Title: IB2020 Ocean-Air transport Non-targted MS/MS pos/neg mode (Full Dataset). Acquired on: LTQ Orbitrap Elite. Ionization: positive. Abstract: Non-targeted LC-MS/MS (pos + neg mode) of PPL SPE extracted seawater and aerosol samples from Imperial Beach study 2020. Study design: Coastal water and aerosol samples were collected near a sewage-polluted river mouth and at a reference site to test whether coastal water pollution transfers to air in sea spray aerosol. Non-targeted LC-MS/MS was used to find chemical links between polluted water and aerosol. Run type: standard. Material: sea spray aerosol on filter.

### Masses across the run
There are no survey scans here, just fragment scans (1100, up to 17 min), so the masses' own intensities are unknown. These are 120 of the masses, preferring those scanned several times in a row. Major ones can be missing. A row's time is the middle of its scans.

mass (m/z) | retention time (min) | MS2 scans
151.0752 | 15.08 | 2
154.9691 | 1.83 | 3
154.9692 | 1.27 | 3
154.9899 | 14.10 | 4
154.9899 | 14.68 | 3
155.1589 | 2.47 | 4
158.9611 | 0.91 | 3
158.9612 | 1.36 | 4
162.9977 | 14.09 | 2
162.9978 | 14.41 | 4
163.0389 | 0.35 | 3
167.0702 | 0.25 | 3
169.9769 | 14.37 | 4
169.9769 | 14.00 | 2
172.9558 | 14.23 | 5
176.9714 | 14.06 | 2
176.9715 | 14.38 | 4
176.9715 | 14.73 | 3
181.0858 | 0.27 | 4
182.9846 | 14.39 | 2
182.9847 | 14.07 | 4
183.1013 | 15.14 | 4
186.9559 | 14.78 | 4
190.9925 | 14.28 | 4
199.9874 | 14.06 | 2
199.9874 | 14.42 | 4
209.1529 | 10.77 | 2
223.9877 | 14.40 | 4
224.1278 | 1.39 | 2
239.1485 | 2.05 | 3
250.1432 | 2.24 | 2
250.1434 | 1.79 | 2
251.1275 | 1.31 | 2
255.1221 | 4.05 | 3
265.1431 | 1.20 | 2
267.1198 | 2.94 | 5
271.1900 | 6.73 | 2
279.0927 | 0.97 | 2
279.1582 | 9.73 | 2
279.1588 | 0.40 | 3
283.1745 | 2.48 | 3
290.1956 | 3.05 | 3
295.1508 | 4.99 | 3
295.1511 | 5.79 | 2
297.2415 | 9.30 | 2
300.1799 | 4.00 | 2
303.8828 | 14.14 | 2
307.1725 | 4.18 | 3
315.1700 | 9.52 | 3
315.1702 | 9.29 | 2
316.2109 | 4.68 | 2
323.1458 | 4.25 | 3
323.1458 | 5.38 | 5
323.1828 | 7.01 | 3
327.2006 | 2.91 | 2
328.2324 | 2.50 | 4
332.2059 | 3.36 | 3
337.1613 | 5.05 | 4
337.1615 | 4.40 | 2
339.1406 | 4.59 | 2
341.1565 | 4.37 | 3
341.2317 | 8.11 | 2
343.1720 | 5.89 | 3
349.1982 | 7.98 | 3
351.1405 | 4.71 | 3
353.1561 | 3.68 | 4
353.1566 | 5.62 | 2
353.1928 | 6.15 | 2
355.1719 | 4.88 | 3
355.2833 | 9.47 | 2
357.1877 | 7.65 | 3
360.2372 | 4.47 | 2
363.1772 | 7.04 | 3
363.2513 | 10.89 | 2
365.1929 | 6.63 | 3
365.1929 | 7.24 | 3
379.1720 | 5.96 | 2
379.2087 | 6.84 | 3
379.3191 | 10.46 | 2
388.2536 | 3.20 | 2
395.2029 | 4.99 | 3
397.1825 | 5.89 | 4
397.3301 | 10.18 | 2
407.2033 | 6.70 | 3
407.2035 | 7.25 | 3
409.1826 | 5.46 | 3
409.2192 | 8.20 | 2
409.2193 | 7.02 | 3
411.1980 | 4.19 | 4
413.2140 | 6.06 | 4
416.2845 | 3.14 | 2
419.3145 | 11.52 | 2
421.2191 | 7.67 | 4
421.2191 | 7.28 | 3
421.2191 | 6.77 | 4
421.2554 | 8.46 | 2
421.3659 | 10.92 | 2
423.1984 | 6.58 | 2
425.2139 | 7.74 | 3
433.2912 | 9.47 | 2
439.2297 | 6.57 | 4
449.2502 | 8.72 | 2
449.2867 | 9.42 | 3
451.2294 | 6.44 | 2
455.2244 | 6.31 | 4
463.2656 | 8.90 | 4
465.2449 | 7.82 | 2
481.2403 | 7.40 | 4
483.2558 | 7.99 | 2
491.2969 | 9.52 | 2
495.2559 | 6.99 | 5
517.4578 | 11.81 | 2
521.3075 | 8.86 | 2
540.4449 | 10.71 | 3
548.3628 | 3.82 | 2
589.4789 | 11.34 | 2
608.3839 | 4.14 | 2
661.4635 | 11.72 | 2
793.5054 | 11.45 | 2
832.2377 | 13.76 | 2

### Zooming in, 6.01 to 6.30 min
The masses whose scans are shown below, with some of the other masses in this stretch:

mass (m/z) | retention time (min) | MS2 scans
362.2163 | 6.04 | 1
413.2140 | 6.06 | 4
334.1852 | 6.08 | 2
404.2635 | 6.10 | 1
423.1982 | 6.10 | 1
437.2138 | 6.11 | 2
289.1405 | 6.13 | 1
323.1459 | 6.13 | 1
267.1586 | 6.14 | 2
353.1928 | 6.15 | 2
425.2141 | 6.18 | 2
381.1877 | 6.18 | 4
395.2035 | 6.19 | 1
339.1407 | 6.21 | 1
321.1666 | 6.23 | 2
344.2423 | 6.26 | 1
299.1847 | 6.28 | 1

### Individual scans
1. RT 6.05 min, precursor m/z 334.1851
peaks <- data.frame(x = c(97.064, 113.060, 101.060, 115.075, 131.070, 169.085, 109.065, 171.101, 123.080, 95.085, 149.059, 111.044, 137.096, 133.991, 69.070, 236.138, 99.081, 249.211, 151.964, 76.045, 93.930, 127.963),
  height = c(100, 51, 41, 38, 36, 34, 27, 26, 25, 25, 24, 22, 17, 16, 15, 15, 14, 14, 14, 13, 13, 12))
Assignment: C15H28NO7+; most likely C15H24O7 as [M+NH4]+. No structure assigned. Estimated probability 0.73.
Peak formulas, by exact mass:
236.138 C14H20O3+•
171.101 C9H15O3+ (loss of C6H13NO4)
169.085 C9H13O3+ (loss of C6H15NO4)
149.059 C9H9O2+
137.096 C9H13O+ (loss of C6H15NO6)
131.070 C6H11O3+
115.075 C6H11O2+
113.060 C6H9O2+
111.044 C6H7O2+
109.065 C7H9O+
101.060 C5H9O2+
99.081 C6H11O+
97.064 C6H9O+
95.085 C7H11+
69.070 C5H9+

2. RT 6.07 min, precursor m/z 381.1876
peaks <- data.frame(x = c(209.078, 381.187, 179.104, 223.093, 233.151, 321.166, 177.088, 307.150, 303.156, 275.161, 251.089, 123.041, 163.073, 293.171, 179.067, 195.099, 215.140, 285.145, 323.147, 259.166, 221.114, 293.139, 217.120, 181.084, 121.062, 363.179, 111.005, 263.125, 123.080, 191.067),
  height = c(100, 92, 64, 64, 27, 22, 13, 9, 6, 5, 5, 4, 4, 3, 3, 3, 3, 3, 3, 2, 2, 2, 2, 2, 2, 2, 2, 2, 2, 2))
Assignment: C18H30NaO7+; most likely C18H30O7 as [M+Na]+. No structure assigned. Estimated probability 0.98.
Peak formulas, by exact mass:
381.187 precursor
321.166 C16H26NaO5+ (loss of C2H4O2)
307.150 C15H24NaO5+ (loss of C3H6O2)
251.089 C11H16NaO5+ (loss of C7H14O2)
233.151 C13H22NaO2+ (loss of C5H8O5)
223.093 C10H16NaO4+ (loss of C8H14O3)
209.078 C9H14NaO4+ (loss of C9H16O3)
179.104 C9H16NaO2+
177.088 C9H14NaO2+
123.041 C5H8NaO2+

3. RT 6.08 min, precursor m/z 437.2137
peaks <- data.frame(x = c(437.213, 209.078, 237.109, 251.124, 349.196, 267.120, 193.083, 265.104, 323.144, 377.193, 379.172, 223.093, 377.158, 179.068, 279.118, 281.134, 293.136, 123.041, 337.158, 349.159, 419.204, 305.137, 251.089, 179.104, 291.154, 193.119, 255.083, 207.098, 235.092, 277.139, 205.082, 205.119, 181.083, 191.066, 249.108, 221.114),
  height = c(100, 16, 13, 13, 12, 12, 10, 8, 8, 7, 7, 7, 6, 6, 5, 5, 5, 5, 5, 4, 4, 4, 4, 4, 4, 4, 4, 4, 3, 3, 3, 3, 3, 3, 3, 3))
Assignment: C21H34NaO8+; most likely C21H34O8 as [M+Na]+. No structure assigned. Estimated probability 0.76.
Peak formulas, by exact mass:
437.213 precursor
419.204 C21H32NaO7+ (loss of H2O)
377.193 C19H30NaO6+ (loss of C2H4O2)
349.196 C18H30NaO5+ (loss of C3H4O3)
349.159 C17H26NaO6+ (loss of C4H8O2)
323.144 C15H24NaO6+ (loss of C6H10O2)
305.137 C15H22NaO5+ (loss of C6H12O3)
291.154 C15H24NaO4+ (loss of C6H10O4)
281.134 C13H22NaO5+ (loss of C8H12O3)
279.118 C13H20NaO5+ (loss of C8H14O3)
277.139 C14H22NaO4+ (loss of C7H12O4)
255.083 C10H16NaO6+ (loss of C11H18O2)
251.124 C12H20NaO4+ (loss of C9H14O4)
249.108 C12H18NaO4+ (loss of C9H16O4)
237.109 C11H18NaO4+
235.092 C11H16NaO4+
223.093 C10H16NaO4+
221.114 C11H18NaO3+
209.078 C9H14NaO4+
207.098 C10H16NaO3+
205.119 C11H18NaO2+
205.082 C10H14NaO3+
193.119 C10H18NaO2+
193.083 C9H14NaO3+
191.066 C9H12NaO3+
181.083 C8H14NaO3+
179.104 C9H16NaO2+
179.068 C8H12NaO3+
123.041 C5H8NaO2+

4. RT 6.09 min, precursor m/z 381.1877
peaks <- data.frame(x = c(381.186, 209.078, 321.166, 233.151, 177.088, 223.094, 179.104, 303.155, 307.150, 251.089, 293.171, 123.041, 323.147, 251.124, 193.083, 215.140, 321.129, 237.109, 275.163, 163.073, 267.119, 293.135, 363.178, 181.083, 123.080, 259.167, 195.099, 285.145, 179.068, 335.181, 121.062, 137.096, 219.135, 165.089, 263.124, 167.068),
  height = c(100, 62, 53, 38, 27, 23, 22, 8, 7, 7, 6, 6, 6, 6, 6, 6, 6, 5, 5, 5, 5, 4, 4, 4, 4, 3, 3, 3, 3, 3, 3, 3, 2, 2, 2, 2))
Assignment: C18H30NaO7+; most likely C18H30O7 as [M+Na]+. No structure assigned. Estimated probability 0.95.
Peak formulas, by exact mass:
381.186 precursor
363.178 C18H28NaO6+ (loss of H2O)
335.181 C17H28NaO5+ (loss of CH2O2)
321.166 C16H26NaO5+ (loss of C2H4O2)
321.129 C15H22NaO6+ (loss of C3H8O)
307.150 C15H24NaO5+ (loss of C3H6O2)
303.155 C16H24NaO4+ (loss of C2H6O3)
293.171 C15H26NaO4+ (loss of C3H4O3)
267.119 C12H20NaO5+ (loss of C6H10O2)
251.124 C12H20NaO4+ (loss of C6H10O3)
251.089 C11H16NaO5+ (loss of C7H14O2)
237.109 C11H18NaO4+ (loss of C7H12O3)
233.151 C13H22NaO2+ (loss of C5H8O5)
223.094 C10H16NaO4+ (loss of C8H14O3)
219.135 C12H20NaO2+ (loss of C6H10O5)
215.140 C13H20NaO+ (loss of C5H10O6)
209.078 C9H14NaO4+ (loss of C9H16O3)
193.083 C9H14NaO3+ (loss of C9H16O4)
181.083 C8H14NaO3+
179.104 C9H16NaO2+
179.068 C8H12NaO3+
177.088 C9H14NaO2+
163.073 C8H12NaO2+
137.096 C9H13O+
123.041 C5H8NaO2+
121.062 C6H10NaO+

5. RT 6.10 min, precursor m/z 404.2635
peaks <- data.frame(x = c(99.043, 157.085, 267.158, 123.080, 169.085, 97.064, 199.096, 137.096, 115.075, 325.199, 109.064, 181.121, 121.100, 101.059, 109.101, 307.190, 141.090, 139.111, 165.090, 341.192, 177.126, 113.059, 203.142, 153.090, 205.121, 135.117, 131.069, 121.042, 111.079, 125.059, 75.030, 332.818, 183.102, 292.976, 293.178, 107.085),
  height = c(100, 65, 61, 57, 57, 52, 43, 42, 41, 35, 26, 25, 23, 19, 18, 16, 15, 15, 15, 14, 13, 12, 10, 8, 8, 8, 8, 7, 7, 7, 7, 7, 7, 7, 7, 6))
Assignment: Ion formula probably C20H38NO7+. Estimated probability 0.61.
Peak formulas, by exact mass:
341.192 C18H29O6+
325.199 C18H29O5+
307.190 C18H27O4+
205.121 C13H17O2+
203.142 C14H19O+
199.096 C10H15O4+
183.102 C10H15O3+
181.121 C11H17O2+
177.126 C12H17O+
169.085 C9H13O3+
165.090 C10H13O2+
157.085 C8H13O3+
153.090 C9H13O2+
141.090 C8H13O2+
139.111 C9H15O+
137.096 C9H13O+
135.117 C10H15+
131.069 C6H11O3+
125.059 C7H9O2+
121.100 C9H13+
115.075 C6H11O2+
113.059 C6H9O2+
111.079 C7H11O+
109.101 C8H13+
109.064 C7H9O+
107.085 C8H11+
101.059 C5H9O2+
99.043 C5H7O2+
97.064 C6H9O+

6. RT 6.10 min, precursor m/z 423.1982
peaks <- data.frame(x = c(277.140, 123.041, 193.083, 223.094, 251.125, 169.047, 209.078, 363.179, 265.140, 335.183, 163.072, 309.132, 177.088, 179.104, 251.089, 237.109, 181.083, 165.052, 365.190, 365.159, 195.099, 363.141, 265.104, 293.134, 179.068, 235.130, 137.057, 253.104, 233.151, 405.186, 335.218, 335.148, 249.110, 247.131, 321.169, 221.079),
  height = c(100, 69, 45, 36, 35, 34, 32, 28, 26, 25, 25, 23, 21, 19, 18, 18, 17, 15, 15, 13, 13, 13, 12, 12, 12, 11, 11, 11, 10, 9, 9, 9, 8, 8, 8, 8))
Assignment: Neutral losses: C2H4O2 to 363.179, C6H10O4 to 277.140. Candidate ion formulas, none certain: C20H32NaO8+, score 0.37.

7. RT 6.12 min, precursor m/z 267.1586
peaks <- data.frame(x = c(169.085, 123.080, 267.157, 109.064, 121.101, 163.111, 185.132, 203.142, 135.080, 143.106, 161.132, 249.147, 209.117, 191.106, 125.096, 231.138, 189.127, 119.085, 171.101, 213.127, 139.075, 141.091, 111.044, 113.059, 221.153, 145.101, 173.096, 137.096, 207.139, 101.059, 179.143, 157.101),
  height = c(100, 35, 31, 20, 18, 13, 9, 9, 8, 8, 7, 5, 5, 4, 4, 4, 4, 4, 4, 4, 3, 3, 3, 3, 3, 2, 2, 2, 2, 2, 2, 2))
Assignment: Composition C15H23O4+; not identified further. Estimated probability 1.00.
Peak formulas, by exact mass:
267.157 precursor
249.147 C15H21O3+ (loss of H2O)
209.117 C12H17O3+ (loss of C3H6O)
203.142 C14H19O+ (loss of CH2O2 + H2O)
191.106 C12H15O2+ (loss of C3H8O2)
185.132 C14H17+
169.085 C9H13O3+ (loss of C6H10O)
163.111 C11H15O+ (loss of C4H8O3)
161.132 C12H17+ (loss of C3H6O4)
143.106 C8H15O2+ (loss of C7H8O2)
135.080 C9H11O+ (loss of C6H12O3)
125.096 C8H13O+ (loss of C7H10O3)
121.101 C9H13+ (loss of C6H10O4)
109.064 C7H9O+ (loss of C8H14O3)

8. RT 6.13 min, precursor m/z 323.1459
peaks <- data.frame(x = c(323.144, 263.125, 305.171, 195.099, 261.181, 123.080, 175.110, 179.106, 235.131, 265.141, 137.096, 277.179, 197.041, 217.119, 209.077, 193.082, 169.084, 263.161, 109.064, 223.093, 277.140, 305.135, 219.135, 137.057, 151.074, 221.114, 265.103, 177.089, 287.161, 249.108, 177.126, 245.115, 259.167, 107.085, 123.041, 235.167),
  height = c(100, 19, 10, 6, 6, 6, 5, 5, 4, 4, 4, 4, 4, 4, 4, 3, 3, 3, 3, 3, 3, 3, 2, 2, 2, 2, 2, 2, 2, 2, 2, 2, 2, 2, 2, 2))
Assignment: Ion formula probably C15H24NaO6+. A better scan would help confirm this. Estimated probability 0.80.
Peak formulas, by exact mass:
323.144 precursor
305.135 C15H22NaO5+ (loss of H2O)
277.140 C14H22NaO4+ (loss of CH2O2)
265.103 C12H18NaO5+ (loss of C3H6O)
263.125 C13H20NaO4+ (loss of C2H4O2)
249.108 C12H18NaO4+ (loss of C3H6O2)
223.093 C10H16NaO4+ (loss of C5H8O2)
221.114 C11H18NaO3+ (loss of C4H6O3)
219.135 C12H20NaO2+ (loss of C3H4O4)
217.119 C12H18NaO2+ (loss of C3H6O4)
209.077 C9H14NaO4+ (loss of C6H10O2)
197.041 C7H10NaO5+ (loss of C8H14O)
195.099 C9H16NaO3+ (loss of C6H8O3)
193.082 C9H14NaO3+ (loss of C6H10O3)
179.106 C11H15O2+ (loss of C4H9NaO4)
177.126 C12H17O+ (loss of C3H7NaO5)
177.089 C9H14NaO2+ (loss of C6H10O4)
175.110 C12H15O+
169.084 C9H13O3+ (loss of C6H11NaO3)
151.074 C9H11O2+ (loss of C6H13NaO4)
137.096 C9H13O+ (loss of C6H11NaO5)
137.057 C6H10NaO2+ (loss of C9H14O4)
123.041 C5H8NaO2+
109.064 C7H9O+
107.085 C8H11+

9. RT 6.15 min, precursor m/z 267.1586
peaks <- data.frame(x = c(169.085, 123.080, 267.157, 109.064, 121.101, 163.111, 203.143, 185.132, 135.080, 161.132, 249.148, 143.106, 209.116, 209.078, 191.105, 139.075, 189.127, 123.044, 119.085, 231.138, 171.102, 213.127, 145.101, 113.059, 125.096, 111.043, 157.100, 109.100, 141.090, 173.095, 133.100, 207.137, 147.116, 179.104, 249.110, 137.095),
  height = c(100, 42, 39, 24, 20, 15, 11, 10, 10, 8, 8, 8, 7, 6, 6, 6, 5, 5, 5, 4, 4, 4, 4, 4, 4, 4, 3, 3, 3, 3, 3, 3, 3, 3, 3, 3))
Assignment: Composition C15H23O4+; not identified further. Estimated probability 1.00.
Peak formulas, by exact mass:
267.157 precursor
249.148 C15H21O3+ (loss of H2O)
231.138 C15H19O2+ (loss of 2 H2O)
213.127 C15H17O+ (loss of 3 H2O)
209.116 C12H17O3+ (loss of C3H6O)
203.143 C14H19O+ (loss of CH2O2 + H2O)
191.105 C12H15O2+ (loss of C3H8O2)
189.127 C13H17O+ (loss of C2H6O3)
185.132 C14H17+
171.102 C9H15O3+ (loss of C6H8O)
169.085 C9H13O3+ (loss of C6H10O)
163.111 C11H15O+ (loss of C4H8O3)
161.132 C12H17+ (loss of C3H6O4)
145.101 C11H13+ (loss of C4H10O4)
143.106 C8H15O2+ (loss of C7H8O2)
139.075 C8H11O2+ (loss of C7H12O2)
135.080 C9H11O+ (loss of C6H12O3)
123.044 C7H7O2+ (loss of C8H16O2)
121.101 C9H13+ (loss of C6H10O4)
119.085 C9H11+ (loss of C6H12O4)
113.059 C6H9O2+ (loss of C9H14O2)
109.064 C7H9O+ (loss of C8H14O3)

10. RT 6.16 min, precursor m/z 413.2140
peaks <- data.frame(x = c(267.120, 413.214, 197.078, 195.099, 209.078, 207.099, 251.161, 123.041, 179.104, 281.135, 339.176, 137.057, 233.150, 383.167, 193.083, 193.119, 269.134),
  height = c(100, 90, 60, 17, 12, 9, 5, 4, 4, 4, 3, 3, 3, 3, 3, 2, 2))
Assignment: C19H34NaO8+; most likely C19H34O8 as [M+Na]+. No structure assigned. Estimated probability 0.87.
Peak formulas, by exact mass:
413.214 precursor
281.135 C13H22NaO5+ (loss of C6H12O3)
267.120 C12H20NaO5+ (loss of C7H14O3)
251.161 C13H24NaO3+ (loss of C6H10O5)
209.078 C9H14NaO4+
207.099 C10H16NaO3+
197.078 C8H14NaO4+
195.099 C9H16NaO3+
179.104 C9H16NaO2+
123.041 C5H8NaO2+

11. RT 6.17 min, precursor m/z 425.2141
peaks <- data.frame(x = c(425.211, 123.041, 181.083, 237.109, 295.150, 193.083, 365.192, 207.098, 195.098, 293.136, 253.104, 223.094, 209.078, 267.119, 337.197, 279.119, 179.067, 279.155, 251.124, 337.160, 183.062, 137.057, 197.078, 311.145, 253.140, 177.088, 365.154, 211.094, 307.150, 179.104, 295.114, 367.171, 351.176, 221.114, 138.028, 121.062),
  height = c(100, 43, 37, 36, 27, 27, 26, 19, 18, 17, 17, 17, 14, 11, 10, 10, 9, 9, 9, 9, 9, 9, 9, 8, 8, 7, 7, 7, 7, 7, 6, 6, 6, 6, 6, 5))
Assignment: C20H34NaO8+; most likely C20H34O8 as [M+Na]+. No structure assigned. Estimated probability 0.90.
Peak formulas, by exact mass:
425.211 precursor
365.192 C18H30NaO6+ (loss of C2H4O2)
365.154 C17H26NaO7+ (loss of C3H8O)
351.176 C17H28NaO6+ (loss of C3H6O2)
337.160 C16H26NaO6+ (loss of C4H8O2)
311.145 C14H24NaO6+ (loss of C6H10O2)
307.150 C15H24NaO5+ (loss of C5H10O3)
295.150 C14H24NaO5+ (loss of C6H10O3)
295.114 C13H20NaO6+ (loss of C7H14O2)
293.136 C14H22NaO5+ (loss of C6H12O3)
279.155 C14H24NaO4+ (loss of C6H10O4)
279.119 C13H20NaO5+ (loss of C7H14O3)
267.119 C12H20NaO5+ (loss of C8H14O3)
253.140 C12H22NaO4+ (loss of C8H12O4)
251.124 C12H20NaO4+ (loss of C8H14O4)
237.109 C11H18NaO4+ (loss of C9H16O4)
221.114 C11H18NaO3+
211.094 C9H16NaO4+
209.078 C9H14NaO4+
207.098 C10H16NaO3+
197.078 C8H14NaO4+
195.098 C9H16NaO3+
193.083 C9H14NaO3+
183.062 C7H12NaO4+
181.083 C8H14NaO3+
179.104 C9H16NaO2+
179.067 C8H12NaO3+
177.088 C9H14NaO2+
137.057 C6H10NaO2+
123.041 C5H8NaO2+
121.062 C6H10NaO+

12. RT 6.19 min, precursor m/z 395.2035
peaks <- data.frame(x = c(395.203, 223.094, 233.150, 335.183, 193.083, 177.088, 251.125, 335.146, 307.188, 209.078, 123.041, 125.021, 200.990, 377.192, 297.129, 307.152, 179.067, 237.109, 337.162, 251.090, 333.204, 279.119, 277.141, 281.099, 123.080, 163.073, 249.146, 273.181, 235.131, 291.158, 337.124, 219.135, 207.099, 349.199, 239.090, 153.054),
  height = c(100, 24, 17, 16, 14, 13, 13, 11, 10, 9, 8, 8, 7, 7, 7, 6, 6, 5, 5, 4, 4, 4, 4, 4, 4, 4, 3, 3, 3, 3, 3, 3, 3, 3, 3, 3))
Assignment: C19H32NaO7+; most likely C19H32O7 as [M+Na]+. No structure assigned. Estimated probability 0.78.
Peak formulas, by exact mass:
395.203 precursor
377.192 C19H30NaO6+ (loss of H2O)
349.199 C18H30NaO5+ (loss of CH2O2)
337.124 C15H22NaO7+ (loss of C4H10)
335.146 C16H24NaO6+ (loss of C3H8O)
333.204 C18H30NaO4+ (loss of CH2O3)
297.129 C13H22NaO6+ (loss of C6H10O)
281.099 C12H18NaO6+ (loss of C7H14O)
279.119 C13H20NaO5+ (loss of C6H12O2)
273.181 C16H26NaO2+ (loss of C3H6O5)
251.125 C12H20NaO4+ (loss of C7H12O3)
237.109 C11H18NaO4+ (loss of C8H14O3)
233.150 C13H22NaO2+ (loss of C6H10O5)
223.094 C10H16NaO4+ (loss of C9H16O3)
219.135 C12H20NaO2+ (loss of C7H12O5)
209.078 C9H14NaO4+ (loss of C10H18O3)
193.083 C9H14NaO3+
179.067 C8H12NaO3+
177.088 C9H14NaO2+
163.073 C8H12NaO2+
153.054 C8H9O3+
125.021 C4H6NaO3+
123.041 C5H8NaO2+

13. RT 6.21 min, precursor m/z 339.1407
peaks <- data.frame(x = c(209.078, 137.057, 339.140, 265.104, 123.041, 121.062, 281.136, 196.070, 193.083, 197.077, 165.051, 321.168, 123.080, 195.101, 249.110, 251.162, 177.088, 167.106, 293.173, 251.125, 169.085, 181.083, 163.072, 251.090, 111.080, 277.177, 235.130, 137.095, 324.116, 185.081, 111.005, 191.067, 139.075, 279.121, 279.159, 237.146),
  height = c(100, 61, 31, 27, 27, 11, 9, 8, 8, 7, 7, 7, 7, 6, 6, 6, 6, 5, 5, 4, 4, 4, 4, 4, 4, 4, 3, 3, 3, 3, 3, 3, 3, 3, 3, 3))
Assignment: C15H24NaO7+; most likely C15H24O7 as [M+Na]+. No structure assigned. Estimated probability 0.86.
Peak formulas, by exact mass:
339.140 precursor
209.078 C9H14NaO4+ (loss of C6H10O3)
197.077 C8H14NaO4+ (loss of C7H10O3)
195.101 C11H15O3+ (loss of C4H9NaO4)
193.083 C9H14NaO3+ (loss of C6H10O4)
177.088 C9H14NaO2+ (loss of C6H10O5)
169.085 C9H13O3+ (loss of C6H11NaO4)
167.106 C10H15O2+ (loss of C5H9NaO5)
165.051 C7H10NaO3+ (loss of C8H14O4)
137.057 C6H10NaO2+
123.041 C5H8NaO2+
121.062 C6H10NaO+

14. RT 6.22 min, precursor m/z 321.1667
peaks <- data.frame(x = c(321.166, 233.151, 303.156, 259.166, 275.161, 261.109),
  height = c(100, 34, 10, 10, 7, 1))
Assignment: C16H26NaO5+; most likely C16H26O5 as [M+Na]+. No structure assigned. Estimated probability 0.99.
Peak formulas, by exact mass:
321.166 precursor
303.156 C16H24NaO4+ (loss of H2O)
275.161 C15H24NaO3+ (loss of CH2O2)
259.166 C15H24NaO2+ (loss of CH2O3)
233.151 C13H22NaO2+ (loss of C3H4O3)
Chance of each structure for C16H26O5 [M+Na]+:
CC1CCC2(C)C(C)C(O)OC3OC4(C)CCC1C32OO4 (0.20)
CC1CCC2C(C)C(O)OC3OC4(C)CCC1C32COO4 (0.05)
CC1CCC2C(C)C(O)OC3OC4(C)CCCC1C32OO4 (0.05)
something else (0.70)

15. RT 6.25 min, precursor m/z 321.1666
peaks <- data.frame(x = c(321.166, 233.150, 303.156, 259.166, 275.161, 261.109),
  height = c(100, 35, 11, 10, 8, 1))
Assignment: C16H26NaO5+; most likely C16H26O5 as [M+Na]+. No structure assigned. Estimated probability 0.99.
Peak formulas, by exact mass:
321.166 precursor
303.156 C16H24NaO4+ (loss of H2O)
275.161 C15H24NaO3+ (loss of CH2O2)
259.166 C15H24NaO2+ (loss of CH2O3)
233.150 C13H22NaO2+ (loss of C3H4O3)
Chance of each structure for C16H26O5 [M+Na]+:
CC1CCC2(C)C(C)C(O)OC3OC4(C)CCC1C32OO4 (0.20)
CC1CCC2C(C)C(O)OC3OC4(C)CCC1C32COO4 (0.05)
CC1CCC2C(C)C(O)OC3OC4(C)CCCC1C32OO4 (0.05)
something else (0.70)

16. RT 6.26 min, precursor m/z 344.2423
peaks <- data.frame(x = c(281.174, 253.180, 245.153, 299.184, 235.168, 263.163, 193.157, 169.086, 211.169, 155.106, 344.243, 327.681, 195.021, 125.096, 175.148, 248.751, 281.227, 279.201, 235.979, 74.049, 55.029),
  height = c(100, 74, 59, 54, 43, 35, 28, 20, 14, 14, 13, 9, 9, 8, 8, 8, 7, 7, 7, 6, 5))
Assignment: Ion formula probably C18H34NO5+. Estimated probability 0.90.
Peak formulas, by exact mass:
344.243 precursor
299.184 C16H27O5+ (loss of C2H7N)
281.174 C16H25O4+
263.163 C16H23O3+
253.180 C15H25O3+ (loss of C3H9NO2)
245.153 C16H21O2+
235.168 C15H23O2+
211.169 C13H23O2+ (loss of C5H11NO3)
193.157 C13H21O+ (loss of C5H13NO4)
175.148 C13H19+
169.086 C9H13O3+ (loss of C9H21NO2)
155.106 C9H15O2+ (loss of C9H19NO3)
125.096 C8H13O+

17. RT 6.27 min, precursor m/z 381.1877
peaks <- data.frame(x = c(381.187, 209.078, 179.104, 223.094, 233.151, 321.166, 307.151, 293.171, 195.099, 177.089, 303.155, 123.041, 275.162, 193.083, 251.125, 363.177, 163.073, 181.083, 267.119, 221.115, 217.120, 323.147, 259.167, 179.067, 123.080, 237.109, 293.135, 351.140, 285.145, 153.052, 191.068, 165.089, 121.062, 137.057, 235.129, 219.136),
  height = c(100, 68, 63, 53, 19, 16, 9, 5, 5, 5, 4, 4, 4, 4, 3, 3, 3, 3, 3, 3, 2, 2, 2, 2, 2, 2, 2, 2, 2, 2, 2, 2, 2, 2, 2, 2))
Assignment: C18H30NaO7+; most likely C18H30O7 as [M+Na]+. No structure assigned. Estimated probability 0.98.
Peak formulas, by exact mass:
381.187 precursor
363.177 C18H28NaO6+ (loss of H2O)
321.166 C16H26NaO5+ (loss of C2H4O2)
303.155 C16H24NaO4+ (loss of C2H6O3)
293.171 C15H26NaO4+ (loss of C3H4O3)
233.151 C13H22NaO2+ (loss of C5H8O5)
223.094 C10H16NaO4+ (loss of C8H14O3)
209.078 C9H14NaO4+ (loss of C9H16O3)
195.099 C9H16NaO3+ (loss of C9H14O4)
193.083 C9H14NaO3+ (loss of C9H16O4)
179.104 C9H16NaO2+
177.089 C9H14NaO2+
163.073 C8H12NaO2+
123.041 C5H8NaO2+

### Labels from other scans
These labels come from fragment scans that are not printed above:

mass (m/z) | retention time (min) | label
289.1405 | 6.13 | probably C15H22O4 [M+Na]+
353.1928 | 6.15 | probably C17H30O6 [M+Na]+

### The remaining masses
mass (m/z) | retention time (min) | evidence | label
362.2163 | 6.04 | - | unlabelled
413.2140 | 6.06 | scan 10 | probably C19H34O8 [M+Na]+
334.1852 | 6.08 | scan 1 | probably C15H24O7 [M+NH4]+
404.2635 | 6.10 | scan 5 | tentatively C20H38NO7+
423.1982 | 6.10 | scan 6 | unlabelled
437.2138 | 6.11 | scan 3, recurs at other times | probably C21H34O8 [M+Na]+ (perhaps background, or a peak's tail)
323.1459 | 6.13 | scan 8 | tentatively C15H24NaO6+
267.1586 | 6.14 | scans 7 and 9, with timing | probably [M+H]+ of the molecule that gives 289.1405 (C15H22O4)
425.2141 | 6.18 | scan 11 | probably C20H34O8 [M+Na]+
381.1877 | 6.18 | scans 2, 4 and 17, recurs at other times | probably C18H30O7 [M+Na]+ (perhaps background, or a peak's tail)
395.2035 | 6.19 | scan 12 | probably C19H32O7 [M+Na]+
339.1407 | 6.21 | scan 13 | probably C15H24O7 [M+Na]+
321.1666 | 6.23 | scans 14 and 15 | probably C16H26O5 [M+Na]+
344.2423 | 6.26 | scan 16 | tentatively C18H34NO5+
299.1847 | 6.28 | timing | probably [M+H]+ of the molecule that gives 321.1666 (C16H26O5)

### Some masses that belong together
- At 6.13 min, 2 masses probably come from one molecule, C15H22O4: 289.1405 [M+Na]+ and 267.1586 [M+H]+.
- At 6.23 min, 2 masses probably come from one molecule, C16H26O5: 321.1666 [M+Na]+ and 299.1847 [M+H]+.